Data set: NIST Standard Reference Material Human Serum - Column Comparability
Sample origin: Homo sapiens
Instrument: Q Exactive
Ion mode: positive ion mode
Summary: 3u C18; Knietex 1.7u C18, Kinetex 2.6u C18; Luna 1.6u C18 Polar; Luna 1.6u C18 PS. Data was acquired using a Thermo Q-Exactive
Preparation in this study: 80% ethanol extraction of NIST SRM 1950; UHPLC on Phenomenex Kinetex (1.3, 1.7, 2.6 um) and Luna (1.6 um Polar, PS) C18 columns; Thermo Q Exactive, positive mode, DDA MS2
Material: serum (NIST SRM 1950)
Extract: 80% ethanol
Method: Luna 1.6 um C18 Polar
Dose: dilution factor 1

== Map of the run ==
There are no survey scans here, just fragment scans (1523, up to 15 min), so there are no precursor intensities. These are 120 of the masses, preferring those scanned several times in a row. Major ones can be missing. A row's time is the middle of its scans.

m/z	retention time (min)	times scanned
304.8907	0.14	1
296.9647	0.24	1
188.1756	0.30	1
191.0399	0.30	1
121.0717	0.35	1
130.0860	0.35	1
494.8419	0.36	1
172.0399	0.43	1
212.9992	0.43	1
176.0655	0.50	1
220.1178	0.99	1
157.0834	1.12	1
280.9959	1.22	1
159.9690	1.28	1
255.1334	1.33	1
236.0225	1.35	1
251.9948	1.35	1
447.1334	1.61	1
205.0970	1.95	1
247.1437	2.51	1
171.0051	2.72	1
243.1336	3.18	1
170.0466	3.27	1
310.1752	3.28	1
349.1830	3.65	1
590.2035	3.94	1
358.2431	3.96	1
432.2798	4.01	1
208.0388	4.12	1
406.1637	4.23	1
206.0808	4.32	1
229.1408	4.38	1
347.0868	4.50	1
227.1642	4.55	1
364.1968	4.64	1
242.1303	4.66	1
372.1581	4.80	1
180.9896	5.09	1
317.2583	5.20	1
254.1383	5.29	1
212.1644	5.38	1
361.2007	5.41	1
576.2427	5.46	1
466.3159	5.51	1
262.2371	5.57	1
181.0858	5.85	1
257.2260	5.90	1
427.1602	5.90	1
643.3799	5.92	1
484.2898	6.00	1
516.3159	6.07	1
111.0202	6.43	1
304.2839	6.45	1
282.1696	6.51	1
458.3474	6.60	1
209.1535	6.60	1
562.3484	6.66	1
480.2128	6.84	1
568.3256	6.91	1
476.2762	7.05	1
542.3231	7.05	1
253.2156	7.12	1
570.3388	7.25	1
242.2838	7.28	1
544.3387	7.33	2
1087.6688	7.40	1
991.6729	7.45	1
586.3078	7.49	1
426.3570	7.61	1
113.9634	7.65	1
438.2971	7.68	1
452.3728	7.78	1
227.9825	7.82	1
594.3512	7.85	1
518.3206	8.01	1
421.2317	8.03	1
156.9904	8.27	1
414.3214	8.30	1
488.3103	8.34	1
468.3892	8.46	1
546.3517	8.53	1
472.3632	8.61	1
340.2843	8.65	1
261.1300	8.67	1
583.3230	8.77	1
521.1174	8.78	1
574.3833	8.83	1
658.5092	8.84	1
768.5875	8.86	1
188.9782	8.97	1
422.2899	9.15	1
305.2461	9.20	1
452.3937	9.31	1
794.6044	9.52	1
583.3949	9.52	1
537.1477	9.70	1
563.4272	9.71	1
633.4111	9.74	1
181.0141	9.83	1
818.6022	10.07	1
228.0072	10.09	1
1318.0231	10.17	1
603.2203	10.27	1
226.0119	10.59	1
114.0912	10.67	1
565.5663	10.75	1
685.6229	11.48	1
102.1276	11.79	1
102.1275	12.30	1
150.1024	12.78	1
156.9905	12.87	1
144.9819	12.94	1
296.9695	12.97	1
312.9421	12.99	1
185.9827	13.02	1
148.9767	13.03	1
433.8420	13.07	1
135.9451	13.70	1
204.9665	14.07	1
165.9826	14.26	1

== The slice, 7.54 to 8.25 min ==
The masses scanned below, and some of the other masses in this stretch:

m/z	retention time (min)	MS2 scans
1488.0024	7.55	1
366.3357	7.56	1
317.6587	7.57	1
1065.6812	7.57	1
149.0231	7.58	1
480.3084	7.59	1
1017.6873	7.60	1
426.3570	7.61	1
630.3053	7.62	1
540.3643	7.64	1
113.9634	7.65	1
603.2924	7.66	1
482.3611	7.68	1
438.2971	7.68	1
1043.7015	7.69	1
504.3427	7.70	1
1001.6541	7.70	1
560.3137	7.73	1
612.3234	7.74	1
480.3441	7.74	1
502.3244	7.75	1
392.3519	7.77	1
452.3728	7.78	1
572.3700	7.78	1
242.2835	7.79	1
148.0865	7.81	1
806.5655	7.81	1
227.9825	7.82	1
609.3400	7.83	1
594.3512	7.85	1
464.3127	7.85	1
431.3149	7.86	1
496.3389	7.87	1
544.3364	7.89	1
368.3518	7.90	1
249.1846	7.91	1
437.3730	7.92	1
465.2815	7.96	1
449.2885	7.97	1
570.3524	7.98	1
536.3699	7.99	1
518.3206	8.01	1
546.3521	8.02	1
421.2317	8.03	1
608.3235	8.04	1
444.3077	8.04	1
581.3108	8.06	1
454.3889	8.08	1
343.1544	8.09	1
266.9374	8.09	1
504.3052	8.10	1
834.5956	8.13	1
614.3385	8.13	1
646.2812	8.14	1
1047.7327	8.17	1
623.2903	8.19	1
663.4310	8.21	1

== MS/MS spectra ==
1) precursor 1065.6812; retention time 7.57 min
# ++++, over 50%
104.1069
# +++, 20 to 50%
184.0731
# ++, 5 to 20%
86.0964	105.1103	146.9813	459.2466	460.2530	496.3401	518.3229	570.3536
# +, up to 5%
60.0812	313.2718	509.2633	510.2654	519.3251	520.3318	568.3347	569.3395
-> [2M+Na]+ of LPC 18:1, C26H52NO7P. This ion alone may not settle the call.
Peak assignments: 86.0964 C5H12N+; 104.1069 C5H14NO+; 146.9813 C2H5NaO4P+

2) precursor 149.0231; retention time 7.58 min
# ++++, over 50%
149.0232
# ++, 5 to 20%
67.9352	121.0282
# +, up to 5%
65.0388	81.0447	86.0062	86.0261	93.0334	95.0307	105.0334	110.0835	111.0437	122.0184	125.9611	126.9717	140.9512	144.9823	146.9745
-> Composition C8H5O3+; not identified further.
Peak assignments: 65.0388 C5H5+ loss of C3O3; 93.0334 C6H5O+ loss of C2O2; 105.0334 C7H5O+ loss of CO2; 121.0282 C7H5O2+ loss of CO; 149.0232 C8H5O3+ precursor

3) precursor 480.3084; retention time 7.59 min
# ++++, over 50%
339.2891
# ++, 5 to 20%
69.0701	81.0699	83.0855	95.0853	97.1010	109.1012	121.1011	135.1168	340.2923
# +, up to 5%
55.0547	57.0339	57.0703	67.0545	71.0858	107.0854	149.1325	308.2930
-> [M+H]+ of LPE 18:1, C23H46NO7P (rule-based lipid annotation).
Peak assignments: 57.0339 C3H5O+; 57.0703 C4H9+; 67.0545 C5H7+; 69.0701 C5H9+; 81.0699 C6H9+; 83.0855 C6H11+; 95.0853 C7H11+; 97.1010 C7H13+; 109.1012 C8H13+; 121.1011 C9H13+; 135.1168 C10H15+; 339.2891 C21H39O3+

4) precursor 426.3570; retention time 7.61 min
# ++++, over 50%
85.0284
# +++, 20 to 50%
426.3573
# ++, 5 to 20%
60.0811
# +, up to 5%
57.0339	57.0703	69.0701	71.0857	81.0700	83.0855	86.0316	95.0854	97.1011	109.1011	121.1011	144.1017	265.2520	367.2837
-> Composition C25H48NO4+; not identified further. Likely class: Fatty Acyls.
Peak assignments: 60.0811 C3H10N+; 85.0284 C4H5O2+; 426.3573 C25H48NO4+ precursor

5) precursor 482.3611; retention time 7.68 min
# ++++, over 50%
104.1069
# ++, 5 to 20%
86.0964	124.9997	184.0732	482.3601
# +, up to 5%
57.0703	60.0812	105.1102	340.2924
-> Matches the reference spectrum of LPC O-16:0: C24H52NO6P, ion [M+H]+. Belongs to ether lysophosphatidylcholine.
Peak assignments: 57.0703 C4H9+; 60.0812 C3H10N+; 86.0964 C5H12N+; 104.1069 C5H14NO+; 124.9997 C2H6O4P+; 184.0732 C5H15NO4P+; 482.3601 C24H53NO6P+ precursor

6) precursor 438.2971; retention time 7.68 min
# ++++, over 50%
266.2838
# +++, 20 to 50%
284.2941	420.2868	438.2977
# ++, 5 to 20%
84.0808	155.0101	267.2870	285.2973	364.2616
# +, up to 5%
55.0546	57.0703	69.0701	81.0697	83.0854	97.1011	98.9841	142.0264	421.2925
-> Lipid LPE O-16:1 (C21H44NO6P, [M+H]+), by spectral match.
Peak assignments: 81.0697 C6H9+; 83.0854 C6H11+; 84.0808 C5H10N+; 97.1011 C7H13+; 98.9841 H4O4P+; 142.0264 C2H9NO4P+; 155.0101 C3H8O5P+; 266.2838 C18H36N+; 284.2941 C18H38NO+; 364.2616 C18H39NO4P+ loss of C3H6O2; 420.2868 C21H43NO5P+ loss of H2O; 438.2977 C21H45NO6P+ precursor

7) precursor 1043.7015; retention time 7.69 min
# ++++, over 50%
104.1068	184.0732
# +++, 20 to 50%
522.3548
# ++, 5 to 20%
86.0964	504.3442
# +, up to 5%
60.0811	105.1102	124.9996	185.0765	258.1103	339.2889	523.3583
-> Composition C52H105N2O14P2+; not identified further. Likely class: Glycerophospholipids.
Peak assignments: 60.0811 C3H10N+; 86.0964 C5H12N+; 104.1068 C5H14NO+; 124.9996 C2H6O4P+; 184.0732 C5H15NO4P+; 504.3442 C26H51NO6P+

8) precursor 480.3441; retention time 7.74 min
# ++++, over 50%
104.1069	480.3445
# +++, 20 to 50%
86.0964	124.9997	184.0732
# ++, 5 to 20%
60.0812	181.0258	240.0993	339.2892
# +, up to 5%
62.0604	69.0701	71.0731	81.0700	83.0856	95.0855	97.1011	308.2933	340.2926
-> Composition C24H51NO6P+; not identified further.
Peak assignments: 60.0812 C3H10N+; 86.0964 C5H12N+; 104.1069 C5H14NO+; 124.9997 C2H6O4P+; 181.0258 C5H10O5P+; 184.0732 C5H15NO4P+; 240.0993 C8H19NO5P+; 339.2892 C21H39O3+; 480.3445 C24H51NO6P+ precursor

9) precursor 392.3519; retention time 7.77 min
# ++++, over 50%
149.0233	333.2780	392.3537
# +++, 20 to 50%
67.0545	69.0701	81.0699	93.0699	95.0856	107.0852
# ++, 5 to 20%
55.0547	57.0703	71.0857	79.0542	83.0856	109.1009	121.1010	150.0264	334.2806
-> Likely formula C25H46NO2 ([M]+, ion C25H46NO2+).
Peak assignments: 55.0547 C4H7+; 57.0703 C4H9+; 67.0545 C5H7+; 69.0701 C5H9+; 71.0857 C5H11+; 79.0542 C6H7+; 81.0699 C6H9+; 83.0856 C6H11+; 93.0699 C7H9+; 95.0856 C7H11+; 107.0852 C8H11+; 109.1009 C8H13+; 121.1010 C9H13+; 333.2780 C22H37O2+ loss of C3H9N; 392.3537 C25H46NO2+ precursor

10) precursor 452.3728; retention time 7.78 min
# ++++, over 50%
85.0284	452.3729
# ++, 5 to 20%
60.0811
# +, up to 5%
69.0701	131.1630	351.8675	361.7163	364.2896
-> Composition C27H50NO4+; not identified further. Likely class: Fatty Acyls.
Peak assignments: 60.0811 C3H10N+; 69.0701 C5H9+; 85.0284 C4H5O2+; 452.3729 C27H50NO4+ precursor

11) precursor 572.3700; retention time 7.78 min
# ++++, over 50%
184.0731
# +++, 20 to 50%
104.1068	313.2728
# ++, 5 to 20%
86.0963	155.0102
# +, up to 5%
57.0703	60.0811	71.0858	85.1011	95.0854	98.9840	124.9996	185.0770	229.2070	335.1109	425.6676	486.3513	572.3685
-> Level 3: LPC 22:4 | C30H54NO7P | [M+H]+.
Peak assignments: 86.0963 C5H12N+; 104.1068 C5H14NO+; 124.9996 C2H6O4P+; 155.0102 C3H8O5P+; 184.0731 C5H15NO4P+; 313.2728 C19H37O3+; 572.3685 C30H55NO7P+ precursor

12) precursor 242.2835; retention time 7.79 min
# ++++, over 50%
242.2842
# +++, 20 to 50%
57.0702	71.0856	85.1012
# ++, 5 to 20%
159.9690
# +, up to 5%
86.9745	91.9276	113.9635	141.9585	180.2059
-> Composition C16H36N+; not identified further.
Peak assignments: 57.0702 C4H9+; 71.0856 C5H11+; 85.1012 C6H13+; 242.2842 C16H36N+ precursor

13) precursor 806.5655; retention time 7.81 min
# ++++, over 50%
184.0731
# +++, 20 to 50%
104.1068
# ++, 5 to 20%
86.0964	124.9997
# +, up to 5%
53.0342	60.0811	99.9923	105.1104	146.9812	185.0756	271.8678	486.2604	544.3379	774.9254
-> [M+H]+ of PC 38:6, C46H80NO8P.
Peak assignments: 86.0964 C5H12N+; 104.1068 C5H14NO+; 124.9997 C2H6O4P+; 184.0731 C5H15NO4P+

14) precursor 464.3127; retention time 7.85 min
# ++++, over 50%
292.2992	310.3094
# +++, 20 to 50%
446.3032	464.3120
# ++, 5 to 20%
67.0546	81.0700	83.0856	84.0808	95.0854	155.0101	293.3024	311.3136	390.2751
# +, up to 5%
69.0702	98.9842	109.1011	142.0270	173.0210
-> Likely formula C23H46NO6P ([M+H]+, ion C23H47NO6P+). Likely class: Glycerophospholipids.
Chance of each structure for C23H46NO6P [M+H]+: CCCCCC=CCC=CCCCCCCCCNCCOP(=O)(O)OCC(O)CO (in silico), p=0.13; not listed, p=0.87
Peak assignments: 67.0546 C5H7+; 81.0700 C6H9+; 83.0856 C6H11+; 84.0808 C5H10N+; 95.0854 C7H11+; 98.9842 H4O4P+; 109.1011 C8H13+; 142.0270 C2H9NO4P+; 155.0101 C3H8O5P+; 292.2992 C20H38N+; 310.3094 C20H40NO+; 390.2751 C20H41NO4P+ loss of C3H6O2; 446.3032 C23H45NO5P+ loss of H2O; 464.3120 C23H47NO6P+ precursor

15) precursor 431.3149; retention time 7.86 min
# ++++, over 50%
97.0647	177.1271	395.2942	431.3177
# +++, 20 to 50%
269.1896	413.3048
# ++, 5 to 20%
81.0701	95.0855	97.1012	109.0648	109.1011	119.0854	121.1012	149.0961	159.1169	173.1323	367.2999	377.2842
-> C27H42O4, seen as [M+H]+; assigned to CC(CCCC(C)C1CCC2C3C(O)CC4=CC(=O)CCC4(C)C3CCC12C)C(=O)O. Likely class: Steroids and steroid derivatives.
Chance of each structure for C27H42O4 [M+H]+: CC(CCCC(C)C1CCC2C3C(O)CC4=CC(=O)CCC4(C)C3CCC12C)C(=O)O, p=0.95; not listed, p=0.05
Peak assignments: 81.0701 C6H9+; 95.0855 C7H11+; 97.0647 C6H9O+; 97.1012 C7H13+; 109.0648 C7H9O+; 109.1011 C8H13+; 119.0854 C9H11+; 121.1012 C9H13+; 149.0961 C10H13O+; 159.1169 C12H15+; 173.1323 C13H17+; 177.1271 C12H17O+; 269.1896 C19H25O+; 367.2999 C26H39O+ loss of CH2O2 + H2O; 377.2842 C27H37O+ loss of 3 H2O; 395.2942 C27H39O2+ loss of 2 H2O; 413.3048 C27H41O3+ loss of H2O; 431.3177 C27H43O4+ precursor

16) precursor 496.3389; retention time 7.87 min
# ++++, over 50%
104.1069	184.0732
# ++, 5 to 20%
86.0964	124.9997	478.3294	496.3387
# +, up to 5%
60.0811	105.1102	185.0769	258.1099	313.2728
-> Fragments are those of a lysophosphatidylcholine. Mass fits LPC 16:0, C24H50NO7P, as [M+H]+.
Peak assignments: 60.0811 C3H10N+; 86.0964 C5H12N+; 104.1069 C5H14NO+; 124.9997 C2H6O4P+; 184.0732 C5H15NO4P+; 478.3294 C24H49NO6P+ loss of H2O; 496.3387 C24H51NO7P+ precursor

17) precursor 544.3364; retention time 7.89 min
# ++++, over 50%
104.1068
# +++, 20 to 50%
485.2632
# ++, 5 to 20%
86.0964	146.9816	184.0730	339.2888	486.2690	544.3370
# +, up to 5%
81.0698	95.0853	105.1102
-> C26H52NO7P, seen as [M+Na]+: LPC 18:1. (lysophosphatidylcholine).
Peak assignments: 81.0698 C6H9+; 86.0964 C5H12N+; 95.0853 C7H11+; 104.1068 C5H14NO+; 146.9816 C2H5NaO4P+; 339.2888 C21H39O3+; 485.2632 C23H43NaO7P+ loss of C3H9N; 544.3370 C26H52NNaO7P+ precursor

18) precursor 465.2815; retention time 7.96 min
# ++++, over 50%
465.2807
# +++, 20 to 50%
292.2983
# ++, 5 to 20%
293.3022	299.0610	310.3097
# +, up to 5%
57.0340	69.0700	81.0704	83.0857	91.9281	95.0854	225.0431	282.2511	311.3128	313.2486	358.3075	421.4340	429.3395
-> Ion formula probably C24H42NaO7+. This ion alone may not settle the call.

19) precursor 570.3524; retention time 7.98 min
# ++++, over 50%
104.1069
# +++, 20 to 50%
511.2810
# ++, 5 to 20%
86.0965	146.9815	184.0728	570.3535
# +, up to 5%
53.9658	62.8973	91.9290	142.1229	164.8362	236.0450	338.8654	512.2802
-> Tentatively the lipid LPC 20:2 (C28H54NO7P, [M+Na]+).
Peak assignments: 86.0965 C5H12N+; 104.1069 C5H14NO+; 146.9815 C2H5NaO4P+; 511.2810 C25H45NaO7P+ loss of C3H9N; 570.3535 C28H54NNaO7P+ precursor

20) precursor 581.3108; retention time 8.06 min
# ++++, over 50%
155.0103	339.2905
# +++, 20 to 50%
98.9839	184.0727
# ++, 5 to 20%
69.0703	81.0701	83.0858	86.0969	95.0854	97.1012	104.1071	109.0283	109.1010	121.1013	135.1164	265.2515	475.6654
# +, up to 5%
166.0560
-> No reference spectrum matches. No confident formula. Small ions: 135.1164 C10H15+, 121.1013 C9H13+, 109.1010 C8H13+, 109.0283 C6H5O2+, 104.1071 C5H14NO+, 97.1012 C7H13+, 95.0854 C7H11+, 86.0969 C5H12N+, 83.0858 C6H11+, 81.0701 C6H9+, 69.0703 C5H9+.

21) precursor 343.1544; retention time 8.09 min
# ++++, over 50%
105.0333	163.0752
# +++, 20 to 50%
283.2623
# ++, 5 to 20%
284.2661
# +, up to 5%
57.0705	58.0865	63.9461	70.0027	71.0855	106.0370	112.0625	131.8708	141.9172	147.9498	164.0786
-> Likely formula C20H22O5 ([M+H]+, ion C20H23O5+). Likely class: Benzene and substituted derivatives. This scan alone may not settle the call.
Peak assignments: 105.0333 C7H5O+; 163.0752 C10H11O2+

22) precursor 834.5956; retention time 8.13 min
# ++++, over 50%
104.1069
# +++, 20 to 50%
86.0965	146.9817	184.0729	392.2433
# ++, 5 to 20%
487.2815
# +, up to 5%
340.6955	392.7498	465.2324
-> Tentatively the lipid PC 40:6 (C48H84NO8P, [M+H]+). This scan alone may not settle the call.
Peak assignments: 86.0965 C5H12N+; 104.1069 C5H14NO+; 184.0729 C5H15NO4P+; 392.2433 C22H34NO5+; 487.2815 C25H44O7P+

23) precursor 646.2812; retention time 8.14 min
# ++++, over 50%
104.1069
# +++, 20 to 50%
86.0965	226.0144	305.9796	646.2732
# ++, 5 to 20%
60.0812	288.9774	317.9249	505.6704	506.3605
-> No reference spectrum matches. No confident formula. Small ions: 104.1069 C5H14NO+, 86.0965 C5H12N+, 60.0812 C3H10N+.

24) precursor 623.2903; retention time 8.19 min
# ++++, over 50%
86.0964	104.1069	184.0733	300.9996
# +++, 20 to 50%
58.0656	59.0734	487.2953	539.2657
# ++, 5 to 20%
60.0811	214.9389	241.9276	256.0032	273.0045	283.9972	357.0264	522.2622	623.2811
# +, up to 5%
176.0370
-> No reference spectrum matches. No confident formula. Small ions: 104.1069 C5H14NO+, 86.0964 C5H12N+, 60.0811 C3H10N+, 58.0656 C3H8N+.

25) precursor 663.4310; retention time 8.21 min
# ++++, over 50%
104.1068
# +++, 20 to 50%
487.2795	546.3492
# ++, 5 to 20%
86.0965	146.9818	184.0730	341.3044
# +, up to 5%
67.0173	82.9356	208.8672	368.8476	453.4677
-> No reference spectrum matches. No confident formula. Small ions: 104.1068 C5H14NO+, 86.0965 C5H12N+.

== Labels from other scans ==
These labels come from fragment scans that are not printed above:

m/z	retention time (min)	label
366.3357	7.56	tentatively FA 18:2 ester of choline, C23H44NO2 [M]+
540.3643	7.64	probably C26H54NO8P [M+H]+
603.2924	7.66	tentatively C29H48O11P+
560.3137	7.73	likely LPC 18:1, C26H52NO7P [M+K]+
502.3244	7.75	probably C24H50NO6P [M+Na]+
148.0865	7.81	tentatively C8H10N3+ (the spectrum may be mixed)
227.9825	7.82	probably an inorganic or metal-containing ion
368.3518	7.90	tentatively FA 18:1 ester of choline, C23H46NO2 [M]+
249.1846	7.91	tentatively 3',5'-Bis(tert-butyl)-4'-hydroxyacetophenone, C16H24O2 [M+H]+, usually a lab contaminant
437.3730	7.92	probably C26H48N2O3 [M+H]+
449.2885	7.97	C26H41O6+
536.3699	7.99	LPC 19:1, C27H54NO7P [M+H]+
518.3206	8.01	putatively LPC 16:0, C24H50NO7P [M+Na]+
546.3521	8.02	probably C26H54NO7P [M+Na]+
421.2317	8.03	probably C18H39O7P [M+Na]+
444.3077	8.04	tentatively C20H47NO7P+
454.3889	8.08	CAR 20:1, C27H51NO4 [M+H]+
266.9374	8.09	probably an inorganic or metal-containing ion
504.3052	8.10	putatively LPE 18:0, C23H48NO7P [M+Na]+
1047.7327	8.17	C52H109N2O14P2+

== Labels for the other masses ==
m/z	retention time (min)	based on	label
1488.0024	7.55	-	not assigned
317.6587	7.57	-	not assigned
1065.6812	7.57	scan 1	likely LPC 18:1, C26H52NO7P [2M+Na]+
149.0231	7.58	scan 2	C8H5O3+
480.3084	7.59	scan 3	LPE 18:1, C23H46NO7P [M+H]+
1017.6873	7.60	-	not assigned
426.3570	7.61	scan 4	C25H48NO4+
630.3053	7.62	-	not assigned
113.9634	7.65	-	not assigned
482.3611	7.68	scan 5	putatively LPC O-16:0, C24H52NO6P [M+H]+
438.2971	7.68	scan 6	putatively LPE O-16:1, C21H44NO6P [M+H]+
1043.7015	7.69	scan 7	C52H105N2O14P2+
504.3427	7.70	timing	probably [M+Na]+ of the molecule that gives 482.3611 (putatively LPC O-16:0)
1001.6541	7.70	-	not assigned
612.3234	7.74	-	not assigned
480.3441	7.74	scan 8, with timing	probably [M+H]+ of the molecule that gives 502.3244 (C24H50NO6P)
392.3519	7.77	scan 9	probably C25H46NO2 [M]+
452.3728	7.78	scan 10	C27H50NO4+
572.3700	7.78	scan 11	LPC 22:4, C30H54NO7P [M+H]+
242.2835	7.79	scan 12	C16H36N+
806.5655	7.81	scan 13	PC 38:6, C46H80NO8P [M+H]+
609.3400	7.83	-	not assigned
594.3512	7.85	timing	probably [M+Na]+ of the molecule that gives 572.3700 (LPC 22:4)
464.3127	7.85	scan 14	probably C23H46NO6P [M+H]+
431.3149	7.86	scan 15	CC(CCCC(C)C1CCC2C3C(O)CC4=CC(=O)CCC4(C)C3CCC12C)C(=O)O, C27H42O4 [M+H]+
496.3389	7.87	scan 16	LPC 16:0, C24H50NO7P [M+H]+
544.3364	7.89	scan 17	putatively LPC 18:1, C26H52NO7P [M+Na]+
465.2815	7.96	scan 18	tentatively C24H42NaO7+
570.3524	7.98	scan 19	tentatively LPC 20:2, C28H54NO7P [M+Na]+
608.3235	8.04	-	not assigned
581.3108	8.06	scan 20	not assigned
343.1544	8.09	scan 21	probably C20H22O5 [M+H]+
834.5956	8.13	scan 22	tentatively PC 40:6, C48H84NO8P [M+H]+
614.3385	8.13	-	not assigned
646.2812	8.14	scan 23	not assigned
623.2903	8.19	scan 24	not assigned
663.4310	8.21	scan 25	not assigned

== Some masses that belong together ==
- At 7.68 min, 2 masses probably come from one molecule, putatively LPC O-16:0 (C24H52NO6P): 482.3611 [M+H]+ and 504.3427 [M+Na]+.
- At 7.75 min, 2 masses probably come from one molecule, C24H50NO6P: 502.3244 [M+Na]+ and 480.3441 [M+H]+.
- At 7.78 min, 2 masses probably come from one molecule, LPC 22:4 (C30H54NO7P): 572.3700 [M+H]+ and 594.3512 [M+Na]+.